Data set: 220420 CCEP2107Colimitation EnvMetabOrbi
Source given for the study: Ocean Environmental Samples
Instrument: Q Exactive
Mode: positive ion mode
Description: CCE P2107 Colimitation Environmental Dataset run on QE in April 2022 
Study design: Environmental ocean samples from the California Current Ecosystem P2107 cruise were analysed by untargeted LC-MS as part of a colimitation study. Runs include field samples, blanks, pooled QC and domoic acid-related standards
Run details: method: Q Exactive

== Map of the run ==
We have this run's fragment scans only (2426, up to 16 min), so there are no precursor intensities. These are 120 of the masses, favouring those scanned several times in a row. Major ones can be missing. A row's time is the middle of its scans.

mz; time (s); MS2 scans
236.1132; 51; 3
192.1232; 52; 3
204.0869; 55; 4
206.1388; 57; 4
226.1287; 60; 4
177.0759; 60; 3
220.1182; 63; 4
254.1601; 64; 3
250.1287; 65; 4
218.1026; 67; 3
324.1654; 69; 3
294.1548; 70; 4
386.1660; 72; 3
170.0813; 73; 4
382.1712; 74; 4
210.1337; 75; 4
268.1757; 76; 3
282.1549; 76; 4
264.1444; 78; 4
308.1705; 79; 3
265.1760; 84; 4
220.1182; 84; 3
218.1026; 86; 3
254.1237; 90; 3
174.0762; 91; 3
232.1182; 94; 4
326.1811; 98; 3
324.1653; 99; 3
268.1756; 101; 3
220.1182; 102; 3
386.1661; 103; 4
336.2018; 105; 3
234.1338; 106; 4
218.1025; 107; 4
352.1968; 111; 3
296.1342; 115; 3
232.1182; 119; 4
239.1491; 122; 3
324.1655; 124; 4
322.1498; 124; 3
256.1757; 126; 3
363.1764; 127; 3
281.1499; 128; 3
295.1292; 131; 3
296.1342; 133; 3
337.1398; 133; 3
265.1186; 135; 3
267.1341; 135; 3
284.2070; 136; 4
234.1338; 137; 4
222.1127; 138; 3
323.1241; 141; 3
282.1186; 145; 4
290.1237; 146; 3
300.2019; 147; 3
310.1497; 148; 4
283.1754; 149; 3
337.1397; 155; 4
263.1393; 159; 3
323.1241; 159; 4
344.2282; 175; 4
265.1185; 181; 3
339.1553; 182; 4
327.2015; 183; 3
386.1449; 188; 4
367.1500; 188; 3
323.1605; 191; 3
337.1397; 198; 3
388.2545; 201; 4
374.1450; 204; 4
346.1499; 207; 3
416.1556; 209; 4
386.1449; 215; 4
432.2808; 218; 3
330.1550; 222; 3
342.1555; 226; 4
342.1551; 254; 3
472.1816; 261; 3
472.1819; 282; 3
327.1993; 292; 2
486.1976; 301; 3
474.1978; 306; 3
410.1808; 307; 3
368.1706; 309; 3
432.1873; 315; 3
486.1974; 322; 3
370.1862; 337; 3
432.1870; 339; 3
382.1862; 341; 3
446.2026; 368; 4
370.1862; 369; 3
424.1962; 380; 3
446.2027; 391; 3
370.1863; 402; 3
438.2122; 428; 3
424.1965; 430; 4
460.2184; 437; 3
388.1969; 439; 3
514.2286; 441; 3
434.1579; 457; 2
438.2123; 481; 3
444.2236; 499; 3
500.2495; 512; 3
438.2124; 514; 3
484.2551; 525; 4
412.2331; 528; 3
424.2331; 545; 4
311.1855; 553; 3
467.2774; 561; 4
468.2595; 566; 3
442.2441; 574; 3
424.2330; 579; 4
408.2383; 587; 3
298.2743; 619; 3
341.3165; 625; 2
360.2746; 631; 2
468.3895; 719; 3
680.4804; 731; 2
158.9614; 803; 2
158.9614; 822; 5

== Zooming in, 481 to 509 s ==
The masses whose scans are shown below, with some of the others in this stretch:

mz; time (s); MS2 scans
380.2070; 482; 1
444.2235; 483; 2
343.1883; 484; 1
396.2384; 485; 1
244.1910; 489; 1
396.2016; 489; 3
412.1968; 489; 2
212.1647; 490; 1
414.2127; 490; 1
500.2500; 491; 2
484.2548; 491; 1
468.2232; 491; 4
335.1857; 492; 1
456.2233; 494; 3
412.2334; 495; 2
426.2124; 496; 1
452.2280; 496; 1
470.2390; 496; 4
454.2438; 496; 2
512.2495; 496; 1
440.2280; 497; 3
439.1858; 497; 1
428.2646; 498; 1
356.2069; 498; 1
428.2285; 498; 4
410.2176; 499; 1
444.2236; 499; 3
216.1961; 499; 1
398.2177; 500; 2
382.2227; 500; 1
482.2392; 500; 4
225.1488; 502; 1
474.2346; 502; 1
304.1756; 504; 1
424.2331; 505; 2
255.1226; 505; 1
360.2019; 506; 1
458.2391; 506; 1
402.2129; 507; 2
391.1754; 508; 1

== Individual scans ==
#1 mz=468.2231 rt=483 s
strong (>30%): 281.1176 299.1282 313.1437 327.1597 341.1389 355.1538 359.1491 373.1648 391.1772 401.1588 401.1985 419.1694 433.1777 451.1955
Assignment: Likely formula C23H30O9 ([M+NH4]+, ion C23H34NO9+). Confidence 0.97.
Fragment ions:
  m/z 327.1597 C20H23O4+
  m/z 341.1389 C20H21O5+
  m/z 355.1538 C21H23O5+
  m/z 359.1491 C20H23O6+
  m/z 373.1648 C21H25O6+
  m/z 401.1588 C22H25O7+
  m/z 419.1694 C22H27O8+
  m/z 451.1955 C23H31O9+ (loss of NH3)

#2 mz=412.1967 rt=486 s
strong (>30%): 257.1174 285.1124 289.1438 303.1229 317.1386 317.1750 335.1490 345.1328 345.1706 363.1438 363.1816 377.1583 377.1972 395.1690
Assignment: Likely formula C20H26O8 ([M+NH4]+, ion C20H30NO8+). Confidence 0.97.
Fragment ions:
  m/z 285.1124 C17H17O4+
  m/z 289.1438 C17H21O4+
  m/z 303.1229 C17H19O5+
  m/z 317.1386 C18H21O5+
  m/z 317.1750 C19H25O4+ (loss of CH5NO4)
  m/z 335.1490 C18H23O6+ (loss of C2H7NO2)
  m/z 345.1328 C19H21O6+
  m/z 363.1438 C19H23O7+

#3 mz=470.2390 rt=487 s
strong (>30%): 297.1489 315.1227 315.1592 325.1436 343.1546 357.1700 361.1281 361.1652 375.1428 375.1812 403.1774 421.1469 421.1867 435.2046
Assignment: Composition C23H36NO9+; not identified further.

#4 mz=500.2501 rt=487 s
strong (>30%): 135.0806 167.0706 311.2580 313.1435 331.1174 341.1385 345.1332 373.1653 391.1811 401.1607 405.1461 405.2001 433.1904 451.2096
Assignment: Composition C24H38NO10+; not identified further. This scan alone may not settle the call.

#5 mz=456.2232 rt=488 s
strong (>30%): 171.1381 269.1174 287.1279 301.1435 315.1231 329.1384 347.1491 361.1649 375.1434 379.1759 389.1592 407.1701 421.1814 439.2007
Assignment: Likely formula C22H30O9 ([M+NH4]+, ion C22H34NO9+). Confidence 0.99.
Fragment ions:
  m/z 171.1381 C10H19O2+
  m/z 329.1384 C19H21O5+
  m/z 347.1491 C19H23O6+
  m/z 361.1649 C20H25O6+
  m/z 375.1434 C20H23O7+
  m/z 379.1759 C20H27O7+ (loss of C2H7NO2)
  m/z 389.1592 C21H25O7+
  m/z 407.1701 C21H27O8+

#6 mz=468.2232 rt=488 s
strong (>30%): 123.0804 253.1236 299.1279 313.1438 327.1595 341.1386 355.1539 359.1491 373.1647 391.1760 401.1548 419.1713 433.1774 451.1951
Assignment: Likely formula C23H30O9 ([M+NH4]+, ion C23H34NO9+). Confidence 0.96.
Fragment ions:
  m/z 123.0804 C8H11O+
  m/z 327.1595 C20H23O4+
  m/z 341.1386 C20H21O5+
  m/z 355.1539 C21H23O5+
  m/z 359.1491 C20H23O6+
  m/z 373.1647 C21H25O6+
  m/z 391.1760 C21H27O7+ (loss of C2H7NO2)
  m/z 419.1713 C22H27O8+

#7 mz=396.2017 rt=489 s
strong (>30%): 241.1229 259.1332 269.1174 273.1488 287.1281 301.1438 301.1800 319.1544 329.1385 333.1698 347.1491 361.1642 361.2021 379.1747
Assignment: Likely formula C20H26O7 ([M+NH4]+, ion C20H30NO7+). Confidence 0.98.
Fragment ions:
  m/z 259.1332 C16H19O3+
  m/z 269.1174 C17H17O3+
  m/z 273.1488 C17H21O3+
  m/z 287.1281 C17H19O4+
  m/z 301.1438 C18H21O4+
  m/z 301.1800 C19H25O3+ (loss of CH5NO4)
  m/z 319.1544 C18H23O5+ (loss of C2H7NO2)
  m/z 329.1385 C19H21O5+
  m/z 333.1698 C19H25O5+ (loss of CH5NO2)
  m/z 347.1491 C19H23O6+
  m/z 361.1642 C20H25O6+ (loss of H2O + NH3)
  m/z 379.1747 C20H27O7+ (loss of NH3)

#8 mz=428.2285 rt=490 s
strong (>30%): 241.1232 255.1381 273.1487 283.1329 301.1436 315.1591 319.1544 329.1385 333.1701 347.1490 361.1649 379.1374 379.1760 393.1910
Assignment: Likely formula C21H30O8 ([M+NH4]+, ion C21H34NO8+). Confidence 0.98.
Fragment ions:
  m/z 283.1329 C18H19O3+
  m/z 301.1436 C18H21O4+
  m/z 315.1591 C19H23O4+
  m/z 319.1544 C18H23O5+
  m/z 329.1385 C19H21O5+
  m/z 333.1701 C19H25O5+
  m/z 347.1490 C19H23O6+
  m/z 361.1649 C20H25O6+
  m/z 379.1760 C20H27O7+
  m/z 393.1910 C21H29O7+ (loss of H2O + NH3)

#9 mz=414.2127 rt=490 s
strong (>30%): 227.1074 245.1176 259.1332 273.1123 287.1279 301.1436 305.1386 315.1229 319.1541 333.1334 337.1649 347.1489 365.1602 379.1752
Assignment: Likely formula C20H28O8 ([M+NH4]+, ion C20H32NO8+). Confidence 1.00.
Fragment ions:
  m/z 227.1074 C15H15O2+
  m/z 287.1279 C17H19O4+
  m/z 301.1436 C18H21O4+
  m/z 305.1386 C17H21O5+
  m/z 315.1229 C18H19O5+
  m/z 319.1541 C18H23O5+
  m/z 333.1334 C18H21O6+
  m/z 337.1649 C18H25O6+ (loss of C2H7NO2)
  m/z 347.1489 C19H23O6+
  m/z 365.1602 C19H25O7+
  m/z 379.1752 C20H27O7+ (loss of H2O + NH3)

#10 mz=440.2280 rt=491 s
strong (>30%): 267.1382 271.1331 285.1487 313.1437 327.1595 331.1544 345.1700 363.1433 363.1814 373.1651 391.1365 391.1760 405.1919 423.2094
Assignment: Likely formula C22H30O8 ([M+NH4]+, ion C22H34NO8+). Confidence 0.98.
Fragment ions:
  m/z 313.1437 C19H21O4+
  m/z 327.1595 C20H23O4+
  m/z 331.1544 C19H23O5+
  m/z 345.1700 C20H25O5+
  m/z 363.1433 C19H23O7+
  m/z 363.1814 C20H27O6+ (loss of C2H7NO2)
  m/z 373.1651 C21H25O6+
  m/z 391.1760 C21H27O7+
  m/z 405.1919 C22H29O7+ (loss of H2O + NH3)

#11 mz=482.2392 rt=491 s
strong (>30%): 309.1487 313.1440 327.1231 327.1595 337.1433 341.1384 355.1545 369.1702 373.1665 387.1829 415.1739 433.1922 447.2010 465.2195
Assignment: Composition C24H36NO9+; not identified further. Confidence 1.00.
Fragment ions:
  m/z 337.1433 C21H21O4+
  m/z 355.1545 C21H23O5+
  m/z 369.1702 C22H25O5+
  m/z 447.2010 C24H31O8+ (loss of H2O + NH3)

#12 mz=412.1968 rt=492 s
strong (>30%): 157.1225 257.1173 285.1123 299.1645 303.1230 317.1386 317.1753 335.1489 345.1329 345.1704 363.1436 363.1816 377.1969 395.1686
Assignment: Likely formula C20H26O8 ([M+NH4]+, ion C20H30NO8+). Confidence 0.96.
Fragment ions:
  m/z 157.1225 C9H17O2+
  m/z 285.1123 C17H17O4+
  m/z 299.1645 C19H23O3+
  m/z 303.1230 C17H19O5+
  m/z 317.1386 C18H21O5+
  m/z 317.1753 C19H25O4+ (loss of CH5NO4)
  m/z 335.1489 C18H23O6+ (loss of C2H7NO2)
  m/z 345.1329 C19H21O6+
  m/z 363.1436 C19H23O7+

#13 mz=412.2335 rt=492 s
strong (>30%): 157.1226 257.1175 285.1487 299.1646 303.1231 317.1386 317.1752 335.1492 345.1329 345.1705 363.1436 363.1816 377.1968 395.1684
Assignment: Likely formula C21H30O7 ([M+NH4]+, ion C21H34NO7+). Confidence 0.97.
Fragment ions:
  m/z 157.1226 C9H17O2+
  m/z 285.1487 C18H21O3+
  m/z 299.1646 C19H23O3+
  m/z 317.1386 C18H21O5+
  m/z 317.1752 C19H25O4+
  m/z 335.1492 C18H23O6+
  m/z 345.1705 C20H25O5+
  m/z 363.1816 C20H27O6+
  m/z 377.1968 C21H29O6+ (loss of H2O + NH3)

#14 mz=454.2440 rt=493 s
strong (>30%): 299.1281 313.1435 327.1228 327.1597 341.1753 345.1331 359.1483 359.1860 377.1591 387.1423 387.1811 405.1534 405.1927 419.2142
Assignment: Likely formula C23H32O8 ([M+NH4]+, ion C23H36NO8+).

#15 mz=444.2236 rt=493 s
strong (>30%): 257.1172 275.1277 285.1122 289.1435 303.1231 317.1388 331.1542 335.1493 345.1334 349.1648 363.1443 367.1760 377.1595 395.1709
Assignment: Composition C21H34NO9+; not identified further. Confidence 1.00.
Fragment ions:
  m/z 317.1388 C18H21O5+
  m/z 331.1542 C19H23O5+
  m/z 335.1493 C18H23O6+
  m/z 345.1334 C19H21O6+
  m/z 349.1648 C19H25O6+
  m/z 363.1443 C19H23O7+
  m/z 367.1760 C19H27O7+ (loss of C2H7NO2)
  m/z 377.1595 C20H25O7+
  m/z 395.1709 C20H27O8+

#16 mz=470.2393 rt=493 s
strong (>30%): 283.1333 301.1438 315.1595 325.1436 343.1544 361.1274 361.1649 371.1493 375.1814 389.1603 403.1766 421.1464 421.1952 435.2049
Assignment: Likely formula C23H32O9 ([M+NH4]+, ion C23H36NO9+).

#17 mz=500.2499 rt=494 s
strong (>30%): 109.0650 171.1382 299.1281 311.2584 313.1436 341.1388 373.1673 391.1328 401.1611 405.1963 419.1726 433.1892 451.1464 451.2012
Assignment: Composition C24H38NO10+; not identified further. This scan alone may not settle the call.

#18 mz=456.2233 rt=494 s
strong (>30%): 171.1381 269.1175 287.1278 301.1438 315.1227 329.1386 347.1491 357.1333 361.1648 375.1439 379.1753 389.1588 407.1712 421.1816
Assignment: Composition C22H34NO9+; not identified further. Confidence 1.00.
Fragment ions:
  m/z 171.1381 C10H19O2+
  m/z 329.1386 C19H21O5+
  m/z 347.1491 C19H23O6+
  m/z 357.1333 C20H21O6+
  m/z 361.1648 C20H25O6+
  m/z 375.1439 C20H23O7+
  m/z 379.1753 C20H27O7+ (loss of C2H7NO2)
  m/z 389.1588 C21H25O7+
  m/z 407.1712 C21H27O8+

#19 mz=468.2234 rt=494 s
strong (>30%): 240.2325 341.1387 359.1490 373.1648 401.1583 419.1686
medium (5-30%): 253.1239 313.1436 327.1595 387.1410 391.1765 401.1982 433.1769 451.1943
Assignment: Composition C23H34NO9+; not identified further. Confidence 1.00.
Fragment ions:
  m/z 240.2325 C15H30NO+
  m/z 327.1595 C20H23O4+
  m/z 341.1387 C20H21O5+
  m/z 359.1490 C20H23O6+
  m/z 373.1648 C21H25O6+
  m/z 391.1765 C21H27O7+ (loss of C2H7NO2)

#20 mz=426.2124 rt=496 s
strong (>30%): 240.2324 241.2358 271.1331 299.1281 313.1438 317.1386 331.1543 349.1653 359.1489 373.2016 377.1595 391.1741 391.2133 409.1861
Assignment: Likely formula C21H28O8 ([M+NH4]+, ion C21H32NO8+). Confidence 0.95.
Fragment ions:
  m/z 299.1281 C18H19O4+
  m/z 313.1438 C19H21O4+
  m/z 317.1386 C18H21O5+
  m/z 331.1543 C19H23O5+
  m/z 349.1653 C19H25O6+ (loss of C2H7NO2)
  m/z 359.1489 C20H23O6+
  m/z 377.1595 C20H25O7+
  m/z 409.1861 C21H29O8+ (loss of NH3)

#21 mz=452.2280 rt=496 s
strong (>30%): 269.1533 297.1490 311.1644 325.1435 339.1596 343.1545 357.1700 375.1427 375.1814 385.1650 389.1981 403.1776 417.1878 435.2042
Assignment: Likely formula C23H30O8 ([M+NH4]+, ion C23H34NO8+). Confidence 0.95. Class: Prenol lipids.
Fragment ions:
  m/z 269.1533 C18H21O2+
  m/z 311.1644 C20H23O3+
  m/z 325.1435 C20H21O4+
  m/z 339.1596 C21H23O4+
  m/z 343.1545 C20H23O5+
  m/z 357.1700 C21H25O5+
  m/z 375.1814 C21H27O6+ (loss of C2H7NO2)
  m/z 385.1650 C22H25O6+

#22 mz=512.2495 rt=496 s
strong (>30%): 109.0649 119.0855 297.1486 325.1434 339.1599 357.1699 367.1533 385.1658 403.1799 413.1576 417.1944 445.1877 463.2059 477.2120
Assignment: Composition C25H38NO10+; not identified further. Confidence 1.00.
Fragment ions:
  m/z 109.0649 C7H9O+
  m/z 119.0855 C9H11+
  m/z 367.1533 C22H23O5+
  m/z 385.1658 C22H25O6+
  m/z 477.2120 C25H33O9+ (loss of H2O + NH3)

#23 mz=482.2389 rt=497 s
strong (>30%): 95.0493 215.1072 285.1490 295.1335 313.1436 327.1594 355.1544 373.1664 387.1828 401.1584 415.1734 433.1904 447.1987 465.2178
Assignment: Likely formula C24H32O9 ([M+NH4]+, ion C24H36NO9+).

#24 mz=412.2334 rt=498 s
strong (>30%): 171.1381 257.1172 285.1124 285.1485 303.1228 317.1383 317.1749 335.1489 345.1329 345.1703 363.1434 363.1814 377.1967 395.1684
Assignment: Likely formula C21H30O7 ([M+NH4]+, ion C21H34NO7+). Confidence 0.95.
Fragment ions:
  m/z 171.1381 C10H19O2+
  m/z 285.1485 C18H21O3+
  m/z 317.1383 C18H21O5+
  m/z 317.1749 C19H25O4+
  m/z 335.1489 C18H23O6+
  m/z 345.1703 C20H25O5+
  m/z 363.1814 C20H27O6+
  m/z 377.1967 C21H29O6+ (loss of H2O + NH3)

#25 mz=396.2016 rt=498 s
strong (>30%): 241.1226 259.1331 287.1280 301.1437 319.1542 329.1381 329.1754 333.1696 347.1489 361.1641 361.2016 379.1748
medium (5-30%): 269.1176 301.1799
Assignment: Likely formula C20H26O7 ([M+NH4]+, ion C20H30NO7+). Confidence 0.95.
Fragment ions:
  m/z 259.1331 C16H19O3+
  m/z 269.1176 C17H17O3+
  m/z 287.1280 C17H19O4+
  m/z 301.1437 C18H21O4+
  m/z 301.1799 C19H25O3+ (loss of CH5NO4)
  m/z 319.1542 C18H23O5+ (loss of C2H7NO2)
  m/z 329.1381 C19H21O5+
  m/z 333.1696 C19H25O5+ (loss of CH5NO2)
  m/z 347.1489 C19H23O6+
  m/z 361.1641 C20H25O6+ (loss of H2O + NH3)
  m/z 379.1748 C20H27O7+ (loss of NH3)

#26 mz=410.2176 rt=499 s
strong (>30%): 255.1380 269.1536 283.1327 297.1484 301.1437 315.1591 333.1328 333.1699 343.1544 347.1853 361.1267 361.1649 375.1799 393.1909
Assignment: Likely formula C21H28O7 ([M+NH4]+, ion C21H32NO7+). Confidence 0.95.
Fragment ions:
  m/z 269.1536 C18H21O2+
  m/z 283.1327 C18H19O3+
  m/z 297.1484 C19H21O3+
  m/z 301.1437 C18H21O4+
  m/z 315.1591 C19H23O4+
  m/z 333.1328 C18H21O6+
  m/z 333.1699 C19H25O5+ (loss of C2H7NO2)
  m/z 343.1544 C20H23O5+
  m/z 347.1853 C20H27O5+ (loss of CH5NO2)
  m/z 361.1649 C20H25O6+
  m/z 375.1799 C21H27O6+ (loss of H2O + NH3)
  m/z 393.1909 C21H29O7+ (loss of NH3)

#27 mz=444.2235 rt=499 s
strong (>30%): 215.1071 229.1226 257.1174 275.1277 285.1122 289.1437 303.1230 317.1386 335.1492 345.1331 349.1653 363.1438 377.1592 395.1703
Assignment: Likely formula C21H30O9 ([M+NH4]+, ion C21H34NO9+). Confidence 0.98.
Fragment ions:
  m/z 215.1071 C14H15O2+
  m/z 229.1226 C15H17O2+
  m/z 317.1386 C18H21O5+
  m/z 335.1492 C18H23O6+
  m/z 345.1331 C19H21O6+
  m/z 349.1653 C19H25O6+
  m/z 363.1438 C19H23O7+
  m/z 377.1592 C20H25O7+
  m/z 395.1703 C20H27O8+

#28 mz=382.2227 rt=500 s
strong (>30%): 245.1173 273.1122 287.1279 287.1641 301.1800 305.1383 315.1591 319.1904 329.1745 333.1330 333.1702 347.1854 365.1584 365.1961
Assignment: Likely formula C20H28O6 ([M+NH4]+, ion C20H32NO6+). Confidence 0.96.
Fragment ions:
  m/z 287.1279 C17H19O4+
  m/z 287.1641 C18H23O3+
  m/z 301.1800 C19H25O3+
  m/z 305.1383 C17H21O5+
  m/z 315.1591 C19H23O4+
  m/z 319.1904 C19H27O4+ (loss of CH5NO2)
  m/z 329.1745 C20H25O4+ (loss of 2 H2O + NH3)
  m/z 333.1702 C19H25O5+
  m/z 347.1854 C20H27O5+ (loss of H2O + NH3)
  m/z 365.1961 C20H29O6+ (loss of NH3)

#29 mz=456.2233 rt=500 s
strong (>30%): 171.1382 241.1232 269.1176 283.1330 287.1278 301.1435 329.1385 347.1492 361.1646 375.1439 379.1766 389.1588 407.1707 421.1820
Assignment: Likely formula C22H30O9 ([M+NH4]+, ion C22H34NO9+). Confidence 0.99.
Fragment ions:
  m/z 171.1382 C10H19O2+
  m/z 241.1232 C16H17O2+
  m/z 329.1385 C19H21O5+
  m/z 347.1492 C19H23O6+
  m/z 361.1646 C20H25O6+
  m/z 375.1439 C20H23O7+
  m/z 379.1766 C20H27O7+ (loss of C2H7NO2)
  m/z 389.1588 C21H25O7+
  m/z 407.1707 C21H27O8+

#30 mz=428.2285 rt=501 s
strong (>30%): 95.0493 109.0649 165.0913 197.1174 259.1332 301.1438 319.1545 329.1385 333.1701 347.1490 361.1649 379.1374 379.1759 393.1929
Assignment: Likely formula C21H30O8 ([M+NH4]+, ion C21H34NO8+). Confidence 0.98.
Fragment ions:
  m/z 95.0493 C6H7O+
  m/z 109.0649 C7H9O+
  m/z 165.0913 C10H13O2+
  m/z 197.1174 C11H17O3+
  m/z 301.1438 C18H21O4+
  m/z 319.1545 C18H23O5+
  m/z 329.1385 C19H21O5+
  m/z 333.1701 C19H25O5+
  m/z 347.1490 C19H23O6+
  m/z 361.1649 C20H25O6+
  m/z 379.1759 C20H27O7+

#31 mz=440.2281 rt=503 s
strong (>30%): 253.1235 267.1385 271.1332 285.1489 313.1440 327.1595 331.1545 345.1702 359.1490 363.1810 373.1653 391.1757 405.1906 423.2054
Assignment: Likely formula C22H30O8 ([M+NH4]+, ion C22H34NO8+). Confidence 0.97.
Fragment ions:
  m/z 313.1440 C19H21O4+
  m/z 327.1595 C20H23O4+
  m/z 331.1545 C19H23O5+
  m/z 345.1702 C20H25O5+
  m/z 359.1490 C20H23O6+
  m/z 363.1810 C20H27O6+ (loss of C2H7NO2)
  m/z 373.1653 C21H25O6+
  m/z 391.1757 C21H27O7+
  m/z 405.1906 C22H29O7+ (loss of H2O + NH3)

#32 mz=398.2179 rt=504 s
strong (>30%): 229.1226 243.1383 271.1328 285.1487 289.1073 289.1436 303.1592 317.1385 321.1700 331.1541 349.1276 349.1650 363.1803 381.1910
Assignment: Likely formula C20H28O7 ([M+NH4]+, ion C20H32NO7+). Confidence 0.99.
Fragment ions:
  m/z 271.1328 C17H19O3+
  m/z 285.1487 C18H21O3+
  m/z 289.1436 C17H21O4+
  m/z 303.1592 C18H23O4+
  m/z 317.1385 C18H21O5+
  m/z 321.1700 C18H25O5+ (loss of C2H7NO2)
  m/z 331.1541 C19H23O5+
  m/z 349.1650 C19H25O6+
  m/z 363.1803 C20H27O6+ (loss of H2O + NH3)
  m/z 381.1910 C20H29O7+ (loss of NH3)

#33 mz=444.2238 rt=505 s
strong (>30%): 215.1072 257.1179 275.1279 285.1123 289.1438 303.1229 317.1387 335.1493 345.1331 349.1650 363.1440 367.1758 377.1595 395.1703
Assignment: Likely formula C21H30O9 ([M+NH4]+, ion C21H34NO9+). Confidence 0.97.
Fragment ions:
  m/z 215.1072 C14H15O2+
  m/z 317.1387 C18H21O5+
  m/z 335.1493 C18H23O6+
  m/z 345.1331 C19H21O6+
  m/z 349.1650 C19H25O6+
  m/z 363.1440 C19H23O7+
  m/z 367.1758 C19H27O7+ (loss of C2H7NO2)
  m/z 377.1595 C20H25O7+
  m/z 395.1703 C20H27O8+

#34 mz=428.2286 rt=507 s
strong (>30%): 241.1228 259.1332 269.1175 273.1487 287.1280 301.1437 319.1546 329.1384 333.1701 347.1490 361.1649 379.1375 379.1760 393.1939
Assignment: Likely formula C21H30O8 ([M+NH4]+, ion C21H34NO8+). Confidence 0.99.
Fragment ions:
  m/z 301.1437 C18H21O4+
  m/z 319.1546 C18H23O5+
  m/z 329.1384 C19H21O5+
  m/z 333.1701 C19H25O5+
  m/z 347.1490 C19H23O6+
  m/z 361.1649 C20H25O6+
  m/z 379.1760 C20H27O7+

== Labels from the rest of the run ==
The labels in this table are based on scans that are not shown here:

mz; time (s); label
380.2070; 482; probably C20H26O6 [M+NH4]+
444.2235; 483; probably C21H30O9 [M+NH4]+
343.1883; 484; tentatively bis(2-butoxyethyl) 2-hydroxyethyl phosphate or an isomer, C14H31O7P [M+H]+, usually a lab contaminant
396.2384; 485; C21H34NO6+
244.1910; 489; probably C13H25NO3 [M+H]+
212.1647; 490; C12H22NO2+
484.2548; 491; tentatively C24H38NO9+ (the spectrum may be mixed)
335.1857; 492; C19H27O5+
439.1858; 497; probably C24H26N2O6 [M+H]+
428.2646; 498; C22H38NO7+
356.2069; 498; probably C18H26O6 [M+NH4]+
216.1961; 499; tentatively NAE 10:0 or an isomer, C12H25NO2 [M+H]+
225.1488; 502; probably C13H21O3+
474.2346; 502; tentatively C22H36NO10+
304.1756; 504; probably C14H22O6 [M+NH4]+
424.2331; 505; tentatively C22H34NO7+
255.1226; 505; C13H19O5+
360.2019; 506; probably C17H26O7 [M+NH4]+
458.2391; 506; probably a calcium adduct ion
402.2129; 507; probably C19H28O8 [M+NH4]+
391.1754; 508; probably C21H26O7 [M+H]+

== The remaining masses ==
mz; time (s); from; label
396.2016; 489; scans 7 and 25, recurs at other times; probably C20H26O7 [M+NH4]+ (perhaps background, or a peak's tail)
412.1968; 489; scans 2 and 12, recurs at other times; probably C20H26O8 [M+NH4]+ (perhaps background, or a peak's tail)
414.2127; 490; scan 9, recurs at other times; probably C20H28O8 [M+NH4]+ (perhaps background, or a peak's tail)
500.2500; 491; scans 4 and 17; probably C24H38NO10+
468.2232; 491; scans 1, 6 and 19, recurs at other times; probably C23H30O9 [M+NH4]+ (perhaps background, or a peak's tail)
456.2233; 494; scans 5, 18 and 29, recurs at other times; probably C22H30O9 [M+NH4]+ (perhaps background, or a peak's tail)
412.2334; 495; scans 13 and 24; probably C21H30O7 [M+NH4]+
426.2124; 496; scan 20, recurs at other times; probably C21H28O8 [M+NH4]+ (perhaps background, or a peak's tail)
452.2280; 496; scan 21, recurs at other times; probably C23H30O8 [M+NH4]+ (perhaps background, or a peak's tail)
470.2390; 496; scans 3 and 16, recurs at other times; probably C23H32O9 [M+NH4]+ (perhaps background, or a peak's tail)
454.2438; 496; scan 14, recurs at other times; probably C23H32O8 [M+NH4]+ (perhaps background, or a peak's tail)
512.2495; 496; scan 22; C25H38NO10+
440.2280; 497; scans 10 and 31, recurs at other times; probably C22H30O8 [M+NH4]+ (perhaps background, or a peak's tail)
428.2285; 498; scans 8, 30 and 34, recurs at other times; probably C21H30O8 [M+NH4]+ (perhaps background, or a peak's tail)
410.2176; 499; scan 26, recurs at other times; probably C21H28O7 [M+NH4]+ (perhaps background, or a peak's tail)
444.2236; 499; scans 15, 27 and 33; probably C21H30O9 [M+NH4]+
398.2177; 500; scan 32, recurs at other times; probably C20H28O7 [M+NH4]+ (perhaps background, or a peak's tail)
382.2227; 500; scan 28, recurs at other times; probably C20H28O6 [M+NH4]+ (perhaps background, or a peak's tail)
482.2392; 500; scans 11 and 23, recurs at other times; probably C24H32O9 [M+NH4]+ (perhaps background, or a peak's tail)